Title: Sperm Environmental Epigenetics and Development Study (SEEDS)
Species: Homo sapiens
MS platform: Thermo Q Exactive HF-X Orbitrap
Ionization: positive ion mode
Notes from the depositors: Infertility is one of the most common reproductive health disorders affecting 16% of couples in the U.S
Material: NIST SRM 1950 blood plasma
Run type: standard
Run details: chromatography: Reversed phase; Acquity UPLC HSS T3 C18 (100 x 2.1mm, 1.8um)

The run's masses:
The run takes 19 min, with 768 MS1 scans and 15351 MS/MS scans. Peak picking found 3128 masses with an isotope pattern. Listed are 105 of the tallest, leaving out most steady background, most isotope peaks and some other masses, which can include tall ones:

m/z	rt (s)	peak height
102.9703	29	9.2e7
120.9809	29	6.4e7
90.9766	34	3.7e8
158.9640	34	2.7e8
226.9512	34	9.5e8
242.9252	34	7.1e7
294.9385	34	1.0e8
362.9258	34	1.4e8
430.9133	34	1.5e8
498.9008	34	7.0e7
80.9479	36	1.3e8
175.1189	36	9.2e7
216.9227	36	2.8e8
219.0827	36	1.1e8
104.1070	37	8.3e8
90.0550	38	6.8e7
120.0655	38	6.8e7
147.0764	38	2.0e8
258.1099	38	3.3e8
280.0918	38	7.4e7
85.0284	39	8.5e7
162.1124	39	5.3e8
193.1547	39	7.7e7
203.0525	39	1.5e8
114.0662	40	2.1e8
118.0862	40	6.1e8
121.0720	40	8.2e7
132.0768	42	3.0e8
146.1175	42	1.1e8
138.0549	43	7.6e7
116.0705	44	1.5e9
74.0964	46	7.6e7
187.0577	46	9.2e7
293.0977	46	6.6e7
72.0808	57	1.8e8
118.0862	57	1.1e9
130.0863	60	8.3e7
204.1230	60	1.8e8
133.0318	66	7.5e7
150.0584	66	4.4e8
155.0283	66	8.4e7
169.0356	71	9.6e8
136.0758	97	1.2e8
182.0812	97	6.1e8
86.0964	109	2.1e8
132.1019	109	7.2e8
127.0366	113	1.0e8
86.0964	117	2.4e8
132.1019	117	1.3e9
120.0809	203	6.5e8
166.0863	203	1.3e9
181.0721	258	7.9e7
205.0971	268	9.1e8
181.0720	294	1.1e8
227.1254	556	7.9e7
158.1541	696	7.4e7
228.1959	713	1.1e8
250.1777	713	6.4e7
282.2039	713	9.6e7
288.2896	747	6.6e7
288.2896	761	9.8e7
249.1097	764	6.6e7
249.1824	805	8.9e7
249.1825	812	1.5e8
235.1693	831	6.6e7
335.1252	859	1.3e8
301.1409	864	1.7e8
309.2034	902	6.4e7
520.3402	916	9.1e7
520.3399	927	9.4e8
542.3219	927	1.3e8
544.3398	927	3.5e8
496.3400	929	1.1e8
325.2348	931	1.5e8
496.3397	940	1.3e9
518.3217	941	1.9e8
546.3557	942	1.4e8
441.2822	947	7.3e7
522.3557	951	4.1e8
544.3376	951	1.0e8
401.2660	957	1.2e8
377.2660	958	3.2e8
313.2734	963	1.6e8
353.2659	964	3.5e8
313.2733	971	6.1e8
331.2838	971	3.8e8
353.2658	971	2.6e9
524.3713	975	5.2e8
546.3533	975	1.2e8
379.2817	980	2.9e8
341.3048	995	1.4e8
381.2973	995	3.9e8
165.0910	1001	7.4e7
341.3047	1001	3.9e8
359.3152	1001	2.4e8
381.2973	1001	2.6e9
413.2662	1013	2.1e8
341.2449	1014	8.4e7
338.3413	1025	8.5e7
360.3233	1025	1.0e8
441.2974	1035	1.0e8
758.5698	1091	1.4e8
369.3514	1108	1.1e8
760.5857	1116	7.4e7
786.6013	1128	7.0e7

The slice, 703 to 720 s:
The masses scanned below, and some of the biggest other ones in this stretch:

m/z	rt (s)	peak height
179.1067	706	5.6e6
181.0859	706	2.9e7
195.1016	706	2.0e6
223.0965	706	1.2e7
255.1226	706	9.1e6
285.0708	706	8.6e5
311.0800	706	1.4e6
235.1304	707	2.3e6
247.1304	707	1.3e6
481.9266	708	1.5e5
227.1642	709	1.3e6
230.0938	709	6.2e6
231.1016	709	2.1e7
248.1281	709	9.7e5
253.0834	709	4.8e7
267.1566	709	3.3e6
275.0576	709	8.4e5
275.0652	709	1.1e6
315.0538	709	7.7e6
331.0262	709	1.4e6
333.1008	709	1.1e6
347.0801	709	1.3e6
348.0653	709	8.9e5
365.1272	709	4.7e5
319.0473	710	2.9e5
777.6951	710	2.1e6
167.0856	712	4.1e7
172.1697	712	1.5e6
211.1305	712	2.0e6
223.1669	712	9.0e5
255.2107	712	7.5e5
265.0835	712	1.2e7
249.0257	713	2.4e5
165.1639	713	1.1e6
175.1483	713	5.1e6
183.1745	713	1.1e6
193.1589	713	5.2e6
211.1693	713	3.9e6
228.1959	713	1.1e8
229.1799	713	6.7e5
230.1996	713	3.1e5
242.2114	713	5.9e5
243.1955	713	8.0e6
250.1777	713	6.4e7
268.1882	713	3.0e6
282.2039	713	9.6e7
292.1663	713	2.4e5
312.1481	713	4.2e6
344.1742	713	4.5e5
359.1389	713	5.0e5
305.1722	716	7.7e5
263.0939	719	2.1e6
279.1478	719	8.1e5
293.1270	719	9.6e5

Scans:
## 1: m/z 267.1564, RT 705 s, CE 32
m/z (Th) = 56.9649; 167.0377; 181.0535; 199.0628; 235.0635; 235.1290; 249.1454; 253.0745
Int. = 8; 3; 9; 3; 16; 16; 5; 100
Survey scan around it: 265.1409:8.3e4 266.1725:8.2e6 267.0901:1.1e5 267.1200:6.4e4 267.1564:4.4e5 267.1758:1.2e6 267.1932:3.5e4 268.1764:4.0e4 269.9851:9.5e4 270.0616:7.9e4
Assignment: Tentative composition C13H24NaO4+. A better scan would help confirm this. Some main peaks are unassigned, so the spectrum may be mixed. The spectrum may be mixed.

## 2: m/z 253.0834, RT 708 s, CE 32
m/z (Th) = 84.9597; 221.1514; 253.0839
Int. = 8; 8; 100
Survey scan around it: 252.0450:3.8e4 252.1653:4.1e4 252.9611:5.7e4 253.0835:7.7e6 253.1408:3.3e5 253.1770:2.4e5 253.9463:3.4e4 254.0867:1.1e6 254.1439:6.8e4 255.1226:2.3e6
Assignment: Ion formula C14H14NaO3+; adduct and structure open. This ion alone may not settle the call.

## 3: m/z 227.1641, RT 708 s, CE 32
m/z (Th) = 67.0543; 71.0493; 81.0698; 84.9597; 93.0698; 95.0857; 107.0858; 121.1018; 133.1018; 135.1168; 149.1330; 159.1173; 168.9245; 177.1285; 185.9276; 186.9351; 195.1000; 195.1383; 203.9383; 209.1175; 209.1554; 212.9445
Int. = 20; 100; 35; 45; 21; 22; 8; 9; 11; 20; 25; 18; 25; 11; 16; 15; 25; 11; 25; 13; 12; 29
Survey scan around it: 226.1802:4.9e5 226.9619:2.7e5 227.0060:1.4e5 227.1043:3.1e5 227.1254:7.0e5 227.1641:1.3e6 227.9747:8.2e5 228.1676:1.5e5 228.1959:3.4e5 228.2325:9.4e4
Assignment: Peaks explained: 81.0698 C6H9+, 71.0493 C4H7O+. Likely formula C13H22O3 ([M+H]+, ion C13H23O3+). Estimated probability 0.83. The spectrum may be mixed.

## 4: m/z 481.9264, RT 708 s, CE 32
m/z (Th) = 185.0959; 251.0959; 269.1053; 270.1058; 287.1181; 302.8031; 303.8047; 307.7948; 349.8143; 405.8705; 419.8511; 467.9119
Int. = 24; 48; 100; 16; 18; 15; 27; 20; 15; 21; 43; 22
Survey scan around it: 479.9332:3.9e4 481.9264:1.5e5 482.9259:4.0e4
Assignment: Likely inorganic or metal-containing ion. A better scan would help confirm this. Estimated probability 0.78.

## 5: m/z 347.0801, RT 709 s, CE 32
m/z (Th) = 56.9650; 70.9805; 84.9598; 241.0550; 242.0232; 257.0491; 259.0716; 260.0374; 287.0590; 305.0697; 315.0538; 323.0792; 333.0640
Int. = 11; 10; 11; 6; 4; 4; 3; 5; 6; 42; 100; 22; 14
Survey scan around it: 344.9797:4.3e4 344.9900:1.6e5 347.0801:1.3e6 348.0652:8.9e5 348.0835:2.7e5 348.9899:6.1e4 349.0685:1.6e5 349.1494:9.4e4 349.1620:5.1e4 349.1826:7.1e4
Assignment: Neutral losses: CH4O to 315.0538, C2H2O to 305.0697. Formula: undetermined. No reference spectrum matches.

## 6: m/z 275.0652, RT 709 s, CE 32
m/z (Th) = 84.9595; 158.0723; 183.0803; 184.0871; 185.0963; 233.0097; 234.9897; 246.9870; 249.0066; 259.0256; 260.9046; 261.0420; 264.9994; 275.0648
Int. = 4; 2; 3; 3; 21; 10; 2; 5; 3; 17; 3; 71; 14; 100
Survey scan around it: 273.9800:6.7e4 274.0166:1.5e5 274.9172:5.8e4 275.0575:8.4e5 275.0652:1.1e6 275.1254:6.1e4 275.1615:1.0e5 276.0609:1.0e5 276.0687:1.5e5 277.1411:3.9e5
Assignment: Appears at about the same time as scan 2, and the two masses fit one molecule, C14H14O3, as [M+Na]+ there and [M+2Na-H]+ here. Without that clue: Probably not a sample metabolite as such: calcium adduct ion, CaC13H17NOS+. Estimated probability 0.51.

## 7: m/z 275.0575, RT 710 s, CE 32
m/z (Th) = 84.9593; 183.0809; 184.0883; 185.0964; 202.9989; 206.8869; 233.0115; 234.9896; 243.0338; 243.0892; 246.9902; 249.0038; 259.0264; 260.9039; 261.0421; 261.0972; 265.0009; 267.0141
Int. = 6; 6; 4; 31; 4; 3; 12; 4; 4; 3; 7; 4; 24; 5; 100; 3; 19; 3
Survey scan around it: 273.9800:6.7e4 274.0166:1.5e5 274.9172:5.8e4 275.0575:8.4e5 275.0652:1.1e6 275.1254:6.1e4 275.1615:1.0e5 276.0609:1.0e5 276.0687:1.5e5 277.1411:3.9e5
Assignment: Probably not a sample metabolite as such: calcium adduct ion, CaC11H13N3O3+. Estimated probability 0.59. The spectrum may be mixed.

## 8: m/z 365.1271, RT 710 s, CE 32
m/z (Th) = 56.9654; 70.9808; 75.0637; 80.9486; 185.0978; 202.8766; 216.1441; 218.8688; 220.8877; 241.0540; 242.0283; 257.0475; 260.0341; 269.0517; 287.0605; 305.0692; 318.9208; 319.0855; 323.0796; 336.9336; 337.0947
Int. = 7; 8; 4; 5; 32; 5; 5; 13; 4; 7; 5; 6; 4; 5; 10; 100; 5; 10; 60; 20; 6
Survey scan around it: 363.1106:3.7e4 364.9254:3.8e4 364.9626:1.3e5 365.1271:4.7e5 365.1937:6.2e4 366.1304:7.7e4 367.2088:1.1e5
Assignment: Neutral losses: C3H6 to 323.0796, C2H6O to 319.0855. Formula: undetermined. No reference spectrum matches.

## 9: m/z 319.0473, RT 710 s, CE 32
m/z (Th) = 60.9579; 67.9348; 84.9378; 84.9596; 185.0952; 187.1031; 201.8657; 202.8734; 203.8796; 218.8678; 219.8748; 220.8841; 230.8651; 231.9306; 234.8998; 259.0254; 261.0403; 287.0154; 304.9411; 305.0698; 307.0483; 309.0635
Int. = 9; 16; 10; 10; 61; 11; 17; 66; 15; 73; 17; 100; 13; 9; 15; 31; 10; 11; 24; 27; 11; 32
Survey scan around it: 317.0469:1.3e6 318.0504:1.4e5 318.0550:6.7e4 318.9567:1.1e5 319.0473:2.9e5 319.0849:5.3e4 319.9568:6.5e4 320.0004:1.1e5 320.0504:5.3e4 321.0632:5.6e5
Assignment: Likely inorganic or metal-containing ion. Estimated probability 0.80.

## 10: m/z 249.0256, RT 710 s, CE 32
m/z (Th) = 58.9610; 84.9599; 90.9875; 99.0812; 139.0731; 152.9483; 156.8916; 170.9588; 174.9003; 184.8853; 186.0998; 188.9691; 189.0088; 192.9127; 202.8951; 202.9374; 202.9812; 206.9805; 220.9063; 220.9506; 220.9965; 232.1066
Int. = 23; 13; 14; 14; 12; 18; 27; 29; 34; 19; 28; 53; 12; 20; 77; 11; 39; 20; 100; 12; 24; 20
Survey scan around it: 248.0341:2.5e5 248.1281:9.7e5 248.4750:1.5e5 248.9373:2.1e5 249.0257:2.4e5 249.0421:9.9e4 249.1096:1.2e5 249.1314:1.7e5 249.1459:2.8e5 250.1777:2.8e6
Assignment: Likely inorganic or metal-containing ion. Estimated probability 0.80. The spectrum may be mixed.

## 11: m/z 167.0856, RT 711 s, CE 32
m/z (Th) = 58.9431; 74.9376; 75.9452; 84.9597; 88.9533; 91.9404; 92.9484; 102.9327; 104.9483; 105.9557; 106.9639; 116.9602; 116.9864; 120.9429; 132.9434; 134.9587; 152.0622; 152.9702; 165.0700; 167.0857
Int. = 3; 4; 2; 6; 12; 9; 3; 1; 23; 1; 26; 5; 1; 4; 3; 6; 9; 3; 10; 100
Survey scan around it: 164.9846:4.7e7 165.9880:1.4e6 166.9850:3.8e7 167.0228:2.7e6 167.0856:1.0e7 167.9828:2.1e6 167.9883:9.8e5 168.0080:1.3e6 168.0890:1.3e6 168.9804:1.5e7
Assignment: Likely inorganic or metal-containing ion. Estimated probability 0.80. The spectrum may be mixed.

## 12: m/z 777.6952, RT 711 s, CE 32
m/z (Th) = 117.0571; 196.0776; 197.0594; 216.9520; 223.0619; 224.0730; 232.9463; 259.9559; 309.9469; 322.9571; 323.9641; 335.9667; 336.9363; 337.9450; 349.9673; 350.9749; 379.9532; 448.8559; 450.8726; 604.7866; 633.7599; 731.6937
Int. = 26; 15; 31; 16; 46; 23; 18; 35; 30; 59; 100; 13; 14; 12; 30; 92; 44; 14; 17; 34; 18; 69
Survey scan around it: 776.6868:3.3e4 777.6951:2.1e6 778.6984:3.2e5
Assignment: Ion formula C47H94NaO6+; adduct and structure open. Some main peaks are unassigned, so the spectrum may be mixed.

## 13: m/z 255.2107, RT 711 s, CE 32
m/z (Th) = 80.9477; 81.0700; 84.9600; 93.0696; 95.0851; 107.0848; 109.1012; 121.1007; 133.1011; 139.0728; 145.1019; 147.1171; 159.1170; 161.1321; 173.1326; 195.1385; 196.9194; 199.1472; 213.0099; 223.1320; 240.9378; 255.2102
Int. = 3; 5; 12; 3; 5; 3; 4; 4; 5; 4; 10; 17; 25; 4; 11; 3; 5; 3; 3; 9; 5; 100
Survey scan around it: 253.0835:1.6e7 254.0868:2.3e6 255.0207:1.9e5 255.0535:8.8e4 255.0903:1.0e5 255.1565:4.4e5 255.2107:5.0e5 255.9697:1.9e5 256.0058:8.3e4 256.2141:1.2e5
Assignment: Assigned ions: 173.1326 C13H17+, 159.1170 C12H15+, 147.1171 C11H15+. Likely formula C19H30O2 ([M+H-2H2O]+, ion C19H27+). Estimated probability 0.73. The spectrum may be mixed.
Chance of each structure for C19H30O2 [M+H-2H2O]+: CC12CCC3C(CCC4CC(O)CCC43C)C1=CCC2O (12%); not listed (88%)

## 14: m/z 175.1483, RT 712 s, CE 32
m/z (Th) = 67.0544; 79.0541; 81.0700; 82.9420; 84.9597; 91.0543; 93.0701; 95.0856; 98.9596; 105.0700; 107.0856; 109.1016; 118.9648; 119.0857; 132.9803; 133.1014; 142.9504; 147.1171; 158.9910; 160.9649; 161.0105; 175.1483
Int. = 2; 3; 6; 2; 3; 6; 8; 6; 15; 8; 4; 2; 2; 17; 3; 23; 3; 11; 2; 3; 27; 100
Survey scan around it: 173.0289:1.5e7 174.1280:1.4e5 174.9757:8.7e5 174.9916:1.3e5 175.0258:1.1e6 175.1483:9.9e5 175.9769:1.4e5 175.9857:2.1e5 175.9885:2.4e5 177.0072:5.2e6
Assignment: Neutral losses: C2H4 to 147.1171, C3H6 to 133.1014, C4H8 to 119.0857. Ion formula C13H19+; adduct and structure open. A better scan would help confirm this. Estimated probability 0.97. The spectrum may be mixed.

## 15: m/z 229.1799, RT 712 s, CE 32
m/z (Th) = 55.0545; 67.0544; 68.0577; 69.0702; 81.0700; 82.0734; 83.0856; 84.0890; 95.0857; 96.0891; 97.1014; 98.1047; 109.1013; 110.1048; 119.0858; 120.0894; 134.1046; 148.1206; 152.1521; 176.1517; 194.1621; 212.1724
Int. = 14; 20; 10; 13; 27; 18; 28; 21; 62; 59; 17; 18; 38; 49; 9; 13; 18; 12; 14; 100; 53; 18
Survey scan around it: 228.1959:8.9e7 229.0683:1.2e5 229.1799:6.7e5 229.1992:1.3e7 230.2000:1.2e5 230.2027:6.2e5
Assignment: Fragment formulas: 109.1013 C8H13+, 95.0857 C7H11+, 83.0856 C6H11+. Likely formula C13H24O3 ([M+H]+, ion C13H25O3+). Some main peaks are unassigned, so the spectrum may be mixed. The spectrum may be mixed.

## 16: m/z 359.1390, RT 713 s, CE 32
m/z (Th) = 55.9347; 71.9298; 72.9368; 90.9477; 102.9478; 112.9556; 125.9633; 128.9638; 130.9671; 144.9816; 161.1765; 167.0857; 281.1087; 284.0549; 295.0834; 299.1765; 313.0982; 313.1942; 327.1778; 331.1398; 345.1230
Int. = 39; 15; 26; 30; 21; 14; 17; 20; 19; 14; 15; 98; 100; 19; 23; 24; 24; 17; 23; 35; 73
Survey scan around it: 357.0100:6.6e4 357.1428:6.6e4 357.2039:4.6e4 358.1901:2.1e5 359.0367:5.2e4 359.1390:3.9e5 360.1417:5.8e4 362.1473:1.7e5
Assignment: Probably not a sample metabolite as such: iron adduct ion, FeC15H29NO5+. Estimated probability 0.66.

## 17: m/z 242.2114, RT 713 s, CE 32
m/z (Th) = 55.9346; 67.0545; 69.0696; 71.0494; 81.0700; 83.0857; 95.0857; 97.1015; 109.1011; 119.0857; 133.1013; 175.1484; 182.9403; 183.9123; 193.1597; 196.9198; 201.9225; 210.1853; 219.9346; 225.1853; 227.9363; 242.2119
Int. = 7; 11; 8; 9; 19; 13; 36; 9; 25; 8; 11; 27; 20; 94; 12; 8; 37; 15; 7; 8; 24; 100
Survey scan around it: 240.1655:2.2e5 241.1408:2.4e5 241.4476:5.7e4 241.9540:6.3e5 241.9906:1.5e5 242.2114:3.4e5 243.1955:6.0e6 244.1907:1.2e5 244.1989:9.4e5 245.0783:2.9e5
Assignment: Low-mass fragments fit 109.1011 C8H13+, 95.0857 C7H11+, 83.0857 C6H11+, 81.0700 C6H9+, 67.0545 C5H7+. Formula: undetermined. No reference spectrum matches. The spectrum may be mixed.

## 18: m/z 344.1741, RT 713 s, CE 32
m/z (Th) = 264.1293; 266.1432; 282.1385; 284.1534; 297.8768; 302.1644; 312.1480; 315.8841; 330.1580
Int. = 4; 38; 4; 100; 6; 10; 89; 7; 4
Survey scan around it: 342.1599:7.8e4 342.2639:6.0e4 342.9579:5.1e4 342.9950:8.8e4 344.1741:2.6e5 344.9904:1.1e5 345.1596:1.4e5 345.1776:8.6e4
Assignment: Neutral losses: CH4O to 312.1480, C2H4O2 to 284.1534. Formula: undetermined. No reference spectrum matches.

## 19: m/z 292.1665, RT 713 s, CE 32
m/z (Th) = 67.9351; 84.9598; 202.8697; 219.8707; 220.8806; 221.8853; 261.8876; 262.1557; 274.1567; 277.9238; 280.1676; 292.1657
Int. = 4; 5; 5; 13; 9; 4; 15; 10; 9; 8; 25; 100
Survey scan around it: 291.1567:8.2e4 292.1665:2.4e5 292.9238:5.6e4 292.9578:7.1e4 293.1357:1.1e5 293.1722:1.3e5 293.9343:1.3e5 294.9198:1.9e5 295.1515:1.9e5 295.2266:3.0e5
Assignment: Neutral losses: H2O to 274.1567, CH2O to 262.1557. Formula: undetermined. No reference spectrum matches.

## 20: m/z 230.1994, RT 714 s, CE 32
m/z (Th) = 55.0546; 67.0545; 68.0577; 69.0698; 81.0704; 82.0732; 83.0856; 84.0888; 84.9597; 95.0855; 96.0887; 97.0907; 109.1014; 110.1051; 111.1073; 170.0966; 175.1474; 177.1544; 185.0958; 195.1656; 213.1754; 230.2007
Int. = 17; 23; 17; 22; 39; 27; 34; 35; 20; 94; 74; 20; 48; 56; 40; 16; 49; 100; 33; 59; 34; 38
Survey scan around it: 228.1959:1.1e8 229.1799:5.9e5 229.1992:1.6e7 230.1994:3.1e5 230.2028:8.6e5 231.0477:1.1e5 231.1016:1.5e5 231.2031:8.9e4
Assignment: Formula: undetermined. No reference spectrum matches. The spectrum may be mixed.

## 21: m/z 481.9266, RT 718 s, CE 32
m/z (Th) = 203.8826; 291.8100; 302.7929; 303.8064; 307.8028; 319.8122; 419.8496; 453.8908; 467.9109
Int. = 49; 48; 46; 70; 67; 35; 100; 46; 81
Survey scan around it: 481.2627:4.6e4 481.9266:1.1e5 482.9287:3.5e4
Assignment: Likely inorganic or metal-containing ion. Estimated probability 0.80.

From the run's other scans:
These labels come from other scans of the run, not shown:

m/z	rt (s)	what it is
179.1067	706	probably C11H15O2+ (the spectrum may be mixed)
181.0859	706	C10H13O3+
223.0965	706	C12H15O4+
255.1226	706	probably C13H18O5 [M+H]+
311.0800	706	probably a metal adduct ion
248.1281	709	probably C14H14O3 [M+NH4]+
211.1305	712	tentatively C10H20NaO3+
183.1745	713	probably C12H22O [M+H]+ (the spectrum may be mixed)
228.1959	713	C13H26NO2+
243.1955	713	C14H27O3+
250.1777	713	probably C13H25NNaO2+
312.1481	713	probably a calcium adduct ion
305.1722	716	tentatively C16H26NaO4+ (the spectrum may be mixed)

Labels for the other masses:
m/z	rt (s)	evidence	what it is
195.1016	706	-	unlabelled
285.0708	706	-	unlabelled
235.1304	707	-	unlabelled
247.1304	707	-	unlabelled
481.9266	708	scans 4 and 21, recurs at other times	probably an inorganic or metal-containing ion (perhaps background, or a peak's tail)
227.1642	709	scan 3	probably C13H22O3 [M+H]+ (the spectrum may be mixed)
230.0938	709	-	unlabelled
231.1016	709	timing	probably [M+H]+ of the molecule that gives 248.1281 (C14H14O3)
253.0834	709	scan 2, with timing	probably [M+Na]+ of the molecule that gives 248.1281 (C14H14O3)
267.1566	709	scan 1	tentatively C13H24NaO4+ (the spectrum may be mixed)
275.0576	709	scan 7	probably a calcium adduct ion
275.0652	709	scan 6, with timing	probably [M+2Na-H]+ of the molecule that gives 248.1281 (C14H14O3)
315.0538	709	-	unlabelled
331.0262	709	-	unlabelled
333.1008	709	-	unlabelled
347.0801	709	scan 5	unlabelled
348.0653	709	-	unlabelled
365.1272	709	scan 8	unlabelled
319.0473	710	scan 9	probably an inorganic or metal-containing ion
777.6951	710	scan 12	probably C47H94NaO6+ (the spectrum may be mixed)
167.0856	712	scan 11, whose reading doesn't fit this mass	unlabelled
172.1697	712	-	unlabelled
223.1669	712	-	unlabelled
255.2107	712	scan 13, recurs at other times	probably C19H30O2 [M+H-2H2O]+ (the spectrum may be mixed) (perhaps background, or a peak's tail)
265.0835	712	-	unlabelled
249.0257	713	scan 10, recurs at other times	probably an inorganic or metal-containing ion (perhaps background, or a peak's tail)
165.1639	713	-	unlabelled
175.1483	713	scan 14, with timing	probably [M+H-2H2O]+ of the molecule that gives 228.1959 (C13H22O2)
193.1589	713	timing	probably [M+H-H2O]+ of the molecule that gives 228.1959 (C13H22O2)
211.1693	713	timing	probably [M+H-H2O]+ of the molecule that gives 229.1799 (C13H24O3)
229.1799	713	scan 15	probably C13H24O3 [M+H]+ (the spectrum may be mixed)
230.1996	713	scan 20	unlabelled
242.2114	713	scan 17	unlabelled
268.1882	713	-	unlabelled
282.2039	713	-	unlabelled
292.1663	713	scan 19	unlabelled
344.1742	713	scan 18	unlabelled
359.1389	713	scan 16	probably an iron adduct ion
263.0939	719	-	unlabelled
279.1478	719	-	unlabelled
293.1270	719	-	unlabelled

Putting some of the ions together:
- At 709 s, 4 masses probably come from one molecule, C14H14O3: 248.1281 [M+NH4]+, 231.1016 [M+H]+, 253.0834 [M+Na]+ and 275.0652 [M+2Na-H]+.
- At 713 s, 2 masses probably come from one molecule, C13H24O3: 229.1799 [M+H]+ and 211.1693 [M+H-H2O]+.
- At 713 s, 3 masses probably come from one molecule, C13H22O2: 228.1959 [M+NH4]+, 193.1589 [M+H-H2O]+ and 175.1483 [M+H-2H2O]+.